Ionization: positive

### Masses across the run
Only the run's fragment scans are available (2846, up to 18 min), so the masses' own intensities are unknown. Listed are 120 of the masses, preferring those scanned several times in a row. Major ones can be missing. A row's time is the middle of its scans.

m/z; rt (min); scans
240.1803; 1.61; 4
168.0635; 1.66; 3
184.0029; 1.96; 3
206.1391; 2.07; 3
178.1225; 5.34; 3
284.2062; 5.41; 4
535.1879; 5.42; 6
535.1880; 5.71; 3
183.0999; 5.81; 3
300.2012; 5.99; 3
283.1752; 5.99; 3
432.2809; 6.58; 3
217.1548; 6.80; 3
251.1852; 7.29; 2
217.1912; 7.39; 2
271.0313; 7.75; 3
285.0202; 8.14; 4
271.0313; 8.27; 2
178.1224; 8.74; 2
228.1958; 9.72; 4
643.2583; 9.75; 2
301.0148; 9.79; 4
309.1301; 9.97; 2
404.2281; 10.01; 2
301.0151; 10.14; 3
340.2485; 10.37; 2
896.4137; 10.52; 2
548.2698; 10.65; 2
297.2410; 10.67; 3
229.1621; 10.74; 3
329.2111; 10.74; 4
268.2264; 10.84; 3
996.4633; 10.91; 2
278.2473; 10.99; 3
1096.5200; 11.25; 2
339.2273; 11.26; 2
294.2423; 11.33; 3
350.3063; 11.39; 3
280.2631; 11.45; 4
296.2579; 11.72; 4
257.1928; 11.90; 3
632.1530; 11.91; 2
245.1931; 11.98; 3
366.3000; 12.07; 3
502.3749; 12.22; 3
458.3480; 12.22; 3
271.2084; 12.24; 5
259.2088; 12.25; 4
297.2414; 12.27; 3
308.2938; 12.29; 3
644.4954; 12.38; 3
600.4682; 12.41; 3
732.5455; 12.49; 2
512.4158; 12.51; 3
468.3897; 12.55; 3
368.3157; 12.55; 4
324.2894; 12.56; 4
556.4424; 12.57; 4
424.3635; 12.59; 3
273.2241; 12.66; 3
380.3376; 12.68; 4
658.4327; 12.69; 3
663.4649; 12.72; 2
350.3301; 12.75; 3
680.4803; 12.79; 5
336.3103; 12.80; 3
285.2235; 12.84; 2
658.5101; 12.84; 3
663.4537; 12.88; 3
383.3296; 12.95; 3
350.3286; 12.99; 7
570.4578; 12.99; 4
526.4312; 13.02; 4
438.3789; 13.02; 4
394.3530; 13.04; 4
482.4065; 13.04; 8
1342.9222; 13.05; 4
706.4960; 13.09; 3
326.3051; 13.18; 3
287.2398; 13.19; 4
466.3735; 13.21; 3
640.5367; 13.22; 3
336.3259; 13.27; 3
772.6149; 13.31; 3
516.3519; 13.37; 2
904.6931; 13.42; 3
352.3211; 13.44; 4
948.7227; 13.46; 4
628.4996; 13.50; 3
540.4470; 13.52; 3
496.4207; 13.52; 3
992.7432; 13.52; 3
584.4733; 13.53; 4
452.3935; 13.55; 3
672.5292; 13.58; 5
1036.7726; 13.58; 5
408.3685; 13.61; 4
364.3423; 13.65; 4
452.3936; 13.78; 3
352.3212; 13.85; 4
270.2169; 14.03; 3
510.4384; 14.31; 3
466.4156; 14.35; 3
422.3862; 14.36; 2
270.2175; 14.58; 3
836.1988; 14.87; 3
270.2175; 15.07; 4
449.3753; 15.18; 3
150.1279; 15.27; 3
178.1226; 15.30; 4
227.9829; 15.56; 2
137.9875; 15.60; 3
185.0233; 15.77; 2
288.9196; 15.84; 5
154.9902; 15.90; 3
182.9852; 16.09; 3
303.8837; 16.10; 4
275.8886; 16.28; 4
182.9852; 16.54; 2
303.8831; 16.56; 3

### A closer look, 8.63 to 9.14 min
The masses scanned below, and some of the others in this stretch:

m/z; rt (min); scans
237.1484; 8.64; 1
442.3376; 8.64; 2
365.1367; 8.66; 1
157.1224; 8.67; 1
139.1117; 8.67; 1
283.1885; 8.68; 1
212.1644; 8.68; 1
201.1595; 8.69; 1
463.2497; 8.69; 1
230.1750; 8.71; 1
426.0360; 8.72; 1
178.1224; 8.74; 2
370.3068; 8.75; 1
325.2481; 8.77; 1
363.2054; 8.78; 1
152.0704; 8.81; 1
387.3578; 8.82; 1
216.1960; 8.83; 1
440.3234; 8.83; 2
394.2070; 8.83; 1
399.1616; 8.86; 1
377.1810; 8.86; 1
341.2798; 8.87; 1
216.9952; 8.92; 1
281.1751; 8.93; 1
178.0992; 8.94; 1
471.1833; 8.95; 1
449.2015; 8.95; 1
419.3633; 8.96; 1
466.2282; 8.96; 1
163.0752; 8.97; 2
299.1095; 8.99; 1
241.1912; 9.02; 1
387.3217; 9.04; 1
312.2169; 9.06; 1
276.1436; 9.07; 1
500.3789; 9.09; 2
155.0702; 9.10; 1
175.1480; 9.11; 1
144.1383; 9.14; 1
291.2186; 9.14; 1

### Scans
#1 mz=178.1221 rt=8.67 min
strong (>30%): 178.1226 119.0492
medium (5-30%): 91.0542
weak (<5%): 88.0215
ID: Composition C11H16NO+; not identified further.
Possible structures for C11H16NO [M]+ (probability): trimethyl(phenacyl)azanium, C[N+](C)(C)CC(=O)c1ccccc1: 31%; not listed: 69%
Peaks: m/z 91.0542 C7H7+ loss of C4H9NO; m/z 119.0492 C8H7O+ loss of C3H9N; m/z 178.1226 C11H16NO+ (precursor)

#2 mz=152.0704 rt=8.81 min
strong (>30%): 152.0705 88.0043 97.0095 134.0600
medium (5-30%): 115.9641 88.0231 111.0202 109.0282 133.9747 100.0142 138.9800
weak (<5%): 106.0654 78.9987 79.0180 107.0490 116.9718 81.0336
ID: Ion formula probably C8H10NO2+.

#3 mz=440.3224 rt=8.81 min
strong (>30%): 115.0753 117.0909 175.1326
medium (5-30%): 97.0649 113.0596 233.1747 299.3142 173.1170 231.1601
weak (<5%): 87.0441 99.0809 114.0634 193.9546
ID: Likely formula C21H42O8 ([M+NH4]+, ion C21H46NO8+).
Possible structures for C21H42O8 [M+NH4]+ (probability): CC(O)COC(C)COC(C)COC(C)COC(C)COC(C)COCC1CO1 (in silico): 13%; not listed: 87%
Peaks: m/z 97.0649 C6H9O+; m/z 113.0596 C6H9O2+; m/z 115.0753 C6H11O2+; m/z 117.0909 C6H13O2+; m/z 173.1170 C9H17O3+; m/z 175.1326 C9H19O3+; m/z 231.1601 C12H23O4+; m/z 233.1747 C12H25O4+

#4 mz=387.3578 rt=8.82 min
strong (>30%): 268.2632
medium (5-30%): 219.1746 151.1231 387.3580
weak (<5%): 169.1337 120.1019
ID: Tentative formulas, best first: C22H47N2O3+, score 0.77. Top candidate: [M+H]+ of C22H46N2O3. If C22H47N2O3+: assigned product ions: 268.2632 C17H34NO+, 169.1337 C9H17N2O+, 151.1231 C9H15N2+.

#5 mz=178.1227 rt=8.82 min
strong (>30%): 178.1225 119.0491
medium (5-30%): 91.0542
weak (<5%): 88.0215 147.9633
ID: Composition C11H16NO+; not identified further.
Possible structures for C11H16NO [M]+ (probability): trimethyl(phenacyl)azanium, C[N+](C)(C)CC(=O)c1ccccc1: 15%; (2-formylphenyl)methyl-trimethylazanium, C[N+](C)(C)Cc1ccccc1C=O: 5%; not listed: 80%
Peaks: m/z 91.0542 C7H7+ loss of C4H9NO; m/z 119.0491 C8H7O+ loss of C3H9N; m/z 178.1225 C11H16NO+ (precursor)

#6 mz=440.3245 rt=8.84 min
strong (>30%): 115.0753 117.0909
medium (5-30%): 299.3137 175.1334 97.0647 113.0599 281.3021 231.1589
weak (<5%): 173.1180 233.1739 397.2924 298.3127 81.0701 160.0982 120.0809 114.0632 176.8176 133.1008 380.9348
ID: Likely formula C21H42O8 ([M+NH4]+, ion C21H46NO8+).
Possible structures for C21H42O8 [M+NH4]+ (probability): CC(O)COC(C)COC(C)COC(C)COC(C)COC(C)COCC1CO1 (in silico): 13%; not listed: 87%
Peaks: m/z 97.0647 C6H9O+; m/z 113.0599 C6H9O2+; m/z 115.0753 C6H11O2+; m/z 117.0909 C6H13O2+; m/z 173.1180 C9H17O3+; m/z 175.1334 C9H19O3+; m/z 231.1589 C12H23O4+

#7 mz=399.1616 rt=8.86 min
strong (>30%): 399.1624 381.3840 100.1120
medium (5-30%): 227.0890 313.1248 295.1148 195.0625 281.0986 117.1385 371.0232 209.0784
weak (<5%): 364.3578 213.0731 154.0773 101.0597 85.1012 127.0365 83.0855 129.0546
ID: Likely formula C17H28O9 ([M+Na]+, ion C17H28NaO9+). A better scan would help confirm this.
Possible structures for C17H28O9 [M+Na]+ (probability): COC(=O)CC(C)OC(=O)CC(C)OC(=O)CC(C)OC(=O)CC(C)O (in silico): 14%; not listed: 86%
Peaks: m/z 195.0625 C8H12NaO4+; m/z 209.0784 C9H14NaO4+; m/z 213.0731 C8H14NaO5+; m/z 227.0890 C9H16NaO5+; m/z 281.0986 C12H18NaO6+; m/z 295.1148 C13H20NaO6+; m/z 313.1248 C13H22NaO7+ loss of C4H6O2; m/z 399.1624 C17H28NaO9+ (precursor)

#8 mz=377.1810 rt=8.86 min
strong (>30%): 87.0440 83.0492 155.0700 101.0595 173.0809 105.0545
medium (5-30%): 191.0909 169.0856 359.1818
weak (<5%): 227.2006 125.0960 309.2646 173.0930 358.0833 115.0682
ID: Appears at about the same time as scan 7, and together they fit one molecule, C17H28O9, as [M+Na]+ there and [M+H]+ here. The ion is then C17H29O9+.
Peaks: m/z 83.0492 C5H7O+; m/z 87.0440 C4H7O2+; m/z 101.0595 C5H9O2+; m/z 105.0545 C4H9O3+; m/z 125.0960 C8H13O+; m/z 155.0700 C8H11O3+; m/z 169.0856 C9H13O3+; m/z 173.0809 C8H13O4+; m/z 191.0909 C8H15O5+; m/z 227.2006 C14H27O2+

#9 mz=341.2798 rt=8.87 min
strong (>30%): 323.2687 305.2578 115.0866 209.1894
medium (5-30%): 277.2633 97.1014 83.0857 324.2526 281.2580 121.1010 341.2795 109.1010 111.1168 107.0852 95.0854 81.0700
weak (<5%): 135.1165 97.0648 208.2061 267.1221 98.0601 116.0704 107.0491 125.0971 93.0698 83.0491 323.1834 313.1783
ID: Likely formula C19H36N2O3 ([M+H]+, ion C19H37N2O3+). Class: Carboxylic acids and derivatives.
Peaks: m/z 81.0700 C6H9+; m/z 83.0857 C6H11+; m/z 95.0854 C7H11+; m/z 97.0648 C6H9O+; m/z 97.1014 C7H13+; m/z 98.0601 C5H8NO+; m/z 107.0852 C8H11+; m/z 109.1010 C8H13+; m/z 111.1168 C8H15+; m/z 115.0866 C5H11N2O+; m/z 116.0704 C5H10NO2+; m/z 121.1010 C9H13+; m/z 135.1165 C10H15+; m/z 208.2061 C14H26N+; m/z 209.1894 C14H25O+; m/z 277.2633 C18H33N2+ loss of CH2O2 + H2O; m/z 281.2580 C17H33N2O+ loss of C2H4O2; m/z 305.2578 C19H33N2O+ loss of 2 H2O; m/z 323.2687 C19H35N2O2+ loss of H2O; m/z 324.2526 C19H34NO3+ loss of NH3; m/z 341.2795 C19H37N2O3+ (precursor)

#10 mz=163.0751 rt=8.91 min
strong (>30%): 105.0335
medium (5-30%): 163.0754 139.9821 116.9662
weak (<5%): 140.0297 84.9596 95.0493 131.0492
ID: Composition C10H11O2+; not identified further.
Possible structures for C10H10O2 [M+H]+ (probability): Allyl benzoate, C=CCOC(=O)c1ccccc1: 48%; Benzoylacetone, CC(=O)CC(=O)c1ccccc1: 17%; not listed: 35%
Peaks: m/z 105.0335 C7H5O+ loss of C3H6O; m/z 163.0754 C10H11O2+ (precursor)

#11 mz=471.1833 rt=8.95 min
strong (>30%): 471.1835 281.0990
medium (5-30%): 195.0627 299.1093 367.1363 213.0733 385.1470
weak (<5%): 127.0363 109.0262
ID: [M+Na]+ of C20H32O11, probably CC(O)CC(=O)OC(C)CC(=O)OC(C)CC(=O)OC(C)CC(=O)OC(C)CC(=O)O.
Possible structures for C20H32O11 [M+Na]+ (probability): CC(O)CC(=O)OC(C)CC(=O)OC(C)CC(=O)OC(C)CC(=O)OC(C)CC(=O)O: 78%; not listed: 22%
Peaks: m/z 195.0627 C8H12NaO4+; m/z 213.0733 C8H14NaO5+; m/z 281.0990 C12H18NaO6+; m/z 299.1093 C12H20NaO7+; m/z 367.1363 C16H24NaO8+; m/z 385.1470 C16H26NaO9+ loss of C4H6O2; m/z 471.1835 C20H32NaO11+ (precursor)

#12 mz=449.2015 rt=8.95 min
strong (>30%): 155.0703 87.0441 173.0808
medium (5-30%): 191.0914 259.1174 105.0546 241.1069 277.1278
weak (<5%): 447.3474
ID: Comes out with scan 11, and the two masses fit one molecule, C20H32O11, as [M+Na]+ there and [M+H]+ here. That would make the ion C20H33O11+.
Peaks: m/z 87.0441 C4H7O2+; m/z 105.0546 C4H9O3+; m/z 155.0703 C8H11O3+; m/z 173.0808 C8H13O4+; m/z 191.0914 C8H15O5+; m/z 241.1069 C12H17O5+; m/z 259.1174 C12H19O6+; m/z 277.1278 C12H21O7+

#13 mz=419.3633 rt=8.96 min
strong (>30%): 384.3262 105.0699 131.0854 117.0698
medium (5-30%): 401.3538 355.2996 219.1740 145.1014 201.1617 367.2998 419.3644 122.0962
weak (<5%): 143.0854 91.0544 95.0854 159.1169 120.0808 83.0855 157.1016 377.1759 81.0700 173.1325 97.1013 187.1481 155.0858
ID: Likely formula C26H46N2O2 ([M+H]+, ion C26H47N2O2+).
Peaks: m/z 91.0544 C7H7+; m/z 105.0699 C8H9+; m/z 117.0698 C9H9+; m/z 122.0962 C8H12N+; m/z 131.0854 C10H11+; m/z 143.0854 C11H11+; m/z 145.1014 C11H13+; m/z 219.1740 C15H23O+; m/z 355.2996 C25H39O+; m/z 384.3262 C26H42NO+ loss of H2O + NH3; m/z 401.3538 C26H45N2O+ loss of H2O; m/z 419.3644 C26H47N2O2+ (precursor)

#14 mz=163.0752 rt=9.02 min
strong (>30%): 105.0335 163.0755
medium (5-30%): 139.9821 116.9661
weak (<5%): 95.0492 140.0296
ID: Composition C10H11O2+; not identified further.
Possible structures (probability): 3-hydroxypropyl benzoate, O=C(OCCCO)c1ccccc1 as [M+H-H2O]+: 5%; Benzoylacetone, CC(=O)CC(=O)c1ccccc1 as [M+H]+: 5%; Allyl benzoate, C=CCOC(=O)c1ccccc1 as [M+H]+: 4%; not listed: 86%
Peaks: m/z 95.0492 C6H7O+ loss of C4H4O; m/z 105.0335 C7H5O+ loss of C3H6O; m/z 163.0755 C10H11O2+ (precursor)

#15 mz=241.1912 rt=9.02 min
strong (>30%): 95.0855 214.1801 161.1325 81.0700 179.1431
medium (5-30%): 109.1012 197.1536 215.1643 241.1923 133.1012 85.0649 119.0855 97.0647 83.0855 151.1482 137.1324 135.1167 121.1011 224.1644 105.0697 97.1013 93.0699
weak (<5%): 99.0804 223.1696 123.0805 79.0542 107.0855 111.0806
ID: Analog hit: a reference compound | C[N+]12CCCCC1C(COC(=O)CCN)CCC2 | [M]+ | delta -14.0157 | -CH2. That gives C13H25N2O2+. Reads as one CH2 fewer (demethylated form or lower homolog). Treat the relationship as a lead only.
Peaks: m/z 79.0542 C6H7+; m/z 81.0700 C6H9+; m/z 83.0855 C6H11+; m/z 85.0649 C5H9O+; m/z 93.0699 C7H9+; m/z 95.0855 C7H11+; m/z 97.0647 C6H9O+; m/z 97.1013 C7H13+; m/z 105.0697 C8H9+; m/z 107.0855 C8H11+; m/z 109.1012 C8H13+; m/z 111.0806 C7H11O+; m/z 119.0855 C9H11+; m/z 121.1011 C9H13+; m/z 133.1012 C10H13+; m/z 161.1325 C12H17+; m/z 179.1431 C12H19O+ loss of CH6N2O; m/z 197.1536 C12H21O2+ loss of CH4N2; m/z 214.1801 C12H24NO2+ loss of HCN; m/z 224.1644 C13H22NO2+ loss of NH3; m/z 241.1923 C13H25N2O2+ (precursor)

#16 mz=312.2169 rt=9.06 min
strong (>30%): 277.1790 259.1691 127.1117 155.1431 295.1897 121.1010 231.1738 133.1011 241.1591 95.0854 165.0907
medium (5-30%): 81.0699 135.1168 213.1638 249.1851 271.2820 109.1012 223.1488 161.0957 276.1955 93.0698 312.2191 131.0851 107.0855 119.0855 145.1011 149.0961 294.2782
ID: Composition C17H30NO4+; not identified further.
Peaks: m/z 81.0699 C6H9+; m/z 93.0698 C7H9+; m/z 95.0854 C7H11+; m/z 107.0855 C8H11+; m/z 109.1012 C8H13+; m/z 119.0855 C9H11+; m/z 121.1010 C9H13+; m/z 127.1117 C8H15O+; m/z 131.0851 C10H11+; m/z 133.1011 C10H13+; m/z 135.1168 C10H15+; m/z 145.1011 C11H13+; m/z 149.0961 C10H13O+; m/z 155.1431 C10H19O+; m/z 161.0957 C11H13O+; m/z 165.0907 C10H13O2+; m/z 213.1638 C16H21+; m/z 223.1488 C17H19+; m/z 231.1738 C16H23O+; m/z 241.1591 C17H21O+; m/z 249.1851 C16H25O2+ loss of CH5NO2; m/z 259.1691 C17H23O2+ loss of 2 H2O + NH3; m/z 276.1955 C17H26NO2+ loss of 2 H2O; m/z 277.1790 C17H25O3+ loss of H2O + NH3; m/z 295.1897 C17H27O4+ loss of NH3; m/z 312.2191 C17H30NO4+ (precursor)

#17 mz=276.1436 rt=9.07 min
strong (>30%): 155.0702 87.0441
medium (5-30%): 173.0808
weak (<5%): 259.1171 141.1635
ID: Composition C12H22NO6+; not identified further.
Peaks: m/z 87.0441 C4H7O2+; m/z 155.0702 C8H11O3+; m/z 173.0808 C8H13O4+

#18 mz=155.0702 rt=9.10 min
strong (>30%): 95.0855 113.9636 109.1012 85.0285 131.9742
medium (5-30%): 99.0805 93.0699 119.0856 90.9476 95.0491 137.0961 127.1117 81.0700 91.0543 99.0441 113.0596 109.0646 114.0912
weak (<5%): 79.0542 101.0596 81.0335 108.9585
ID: Composition C8H11O3+; not identified further.
Peaks: m/z 81.0700 C6H9+ loss of C2H2O3; m/z 85.0285 C4H5O2+ loss of C4H6O; m/z 91.0543 C7H7+ loss of CH2O2 + H2O; m/z 93.0699 C7H9+ loss of CH2O3; m/z 95.0491 C6H7O+ loss of C2H4O2; m/z 99.0441 C5H7O2+ loss of C3H4O; m/z 99.0805 C6H11O+ loss of C2O2; m/z 109.0646 C7H9O+ loss of CH2O2; m/z 113.0596 C6H9O2+ loss of C2H2O

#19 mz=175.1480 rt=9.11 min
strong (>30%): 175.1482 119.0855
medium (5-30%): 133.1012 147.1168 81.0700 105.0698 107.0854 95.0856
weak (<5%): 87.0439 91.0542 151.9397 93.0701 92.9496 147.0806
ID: Composition C13H19+; not identified further.
Possible structures for C13H20O [M+H-H2O]+ (probability): 2,5,5-trimethyl-1,3,6,7-tetrahydronaphthalen-2-ol, CC1(O)CC=C2C(=CCCC2(C)C)C1: 12%; CC1=CC2=CC(O)CC(C)(C)C2CC1 (in silico): 3%; not listed: 85%
Peaks: m/z 81.0700 C6H9+ loss of C7H10; m/z 91.0542 C7H7+ loss of C6H12; m/z 93.0701 C7H9+ loss of C6H10; m/z 95.0856 C7H11+ loss of C6H8; m/z 105.0698 C8H9+ loss of C5H10; m/z 107.0854 C8H11+ loss of C5H8; m/z 119.0855 C9H11+ loss of C4H8; m/z 133.1012 C10H13+ loss of C3H6; m/z 147.1168 C11H15+ loss of C2H4; m/z 175.1482 C13H19+ (precursor)

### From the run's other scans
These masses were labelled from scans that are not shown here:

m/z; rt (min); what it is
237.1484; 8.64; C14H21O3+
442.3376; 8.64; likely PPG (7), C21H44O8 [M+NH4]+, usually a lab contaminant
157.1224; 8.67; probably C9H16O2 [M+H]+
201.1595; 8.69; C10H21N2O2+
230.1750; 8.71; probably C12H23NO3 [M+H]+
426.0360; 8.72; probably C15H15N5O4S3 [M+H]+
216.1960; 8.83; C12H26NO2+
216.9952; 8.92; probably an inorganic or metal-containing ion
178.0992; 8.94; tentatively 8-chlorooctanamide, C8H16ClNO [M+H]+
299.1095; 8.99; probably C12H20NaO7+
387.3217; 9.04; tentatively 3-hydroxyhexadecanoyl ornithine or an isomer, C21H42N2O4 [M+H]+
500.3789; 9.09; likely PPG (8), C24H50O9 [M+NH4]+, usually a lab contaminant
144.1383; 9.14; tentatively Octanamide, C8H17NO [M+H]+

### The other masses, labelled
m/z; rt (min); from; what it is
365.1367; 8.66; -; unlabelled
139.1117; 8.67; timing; probably [M+H-H2O]+ of the molecule that gives 157.1224 (C9H16O2)
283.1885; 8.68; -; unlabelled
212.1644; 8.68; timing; probably [M+H-H2O]+ of the molecule that gives 230.1750 (C12H23NO3)
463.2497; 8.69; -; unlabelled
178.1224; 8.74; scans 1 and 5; C11H16NO+
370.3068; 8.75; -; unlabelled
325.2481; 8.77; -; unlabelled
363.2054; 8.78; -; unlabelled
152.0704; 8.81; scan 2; tentatively C8H10NO2+
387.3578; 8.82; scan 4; unlabelled
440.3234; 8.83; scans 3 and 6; probably C21H42O8 [M+NH4]+
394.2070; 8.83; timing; probably [M+NH4]+ of the molecule that gives 399.1616 (C17H28O9)
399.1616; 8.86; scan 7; probably C17H28O9 [M+Na]+
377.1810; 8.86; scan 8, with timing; probably [M+H]+ of the molecule that gives 399.1616 (C17H28O9)
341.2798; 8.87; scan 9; probably C19H36N2O3 [M+H]+
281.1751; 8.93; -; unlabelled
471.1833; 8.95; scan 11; likely CC(O)CC(=O)OC(C)CC(=O)OC(C)CC(=O)OC(C)CC(=O)OC(C)CC(=O)O, C20H32O11 [M+Na]+
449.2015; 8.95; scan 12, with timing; probably [M+H]+ of the molecule that gives 471.1833 (C20H32O11)
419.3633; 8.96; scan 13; probably C26H46N2O2 [M+H]+
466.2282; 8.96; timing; probably [M+NH4]+ of the molecule that gives 471.1833 (C20H32O11)
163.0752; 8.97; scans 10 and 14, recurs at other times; C10H11O2+ (perhaps background, or a peak's tail)
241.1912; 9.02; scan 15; C13H25N2O2+
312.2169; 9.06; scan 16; C17H30NO4+
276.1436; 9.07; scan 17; C12H22NO6+
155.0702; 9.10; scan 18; C8H11O3+
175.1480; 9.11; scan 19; C13H19+
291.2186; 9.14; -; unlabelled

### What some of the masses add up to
- At 8.67 min, 2 masses probably come from one molecule, C9H16O2: 157.1224 [M+H]+ and 139.1117 [M+H-H2O]+.
- At 8.71 min, 2 masses probably come from one molecule, C12H23NO3: 230.1750 [M+H]+ and 212.1644 [M+H-H2O]+.
- At 8.86 min, 3 masses probably come from one molecule, C17H28O9: 399.1616 [M+Na]+, 377.1810 [M+H]+ and 394.2070 [M+NH4]+.
- At 8.95 min, 3 masses probably come from one molecule, likely CC(O)CC(=O)OC(C)CC(=O)OC(C)CC(=O)OC(C)CC(=O)OC(C)CC(=O)O (C20H32O11): 471.1833 [M+Na]+, 449.2015 [M+H]+ and 466.2282 [M+NH4]+.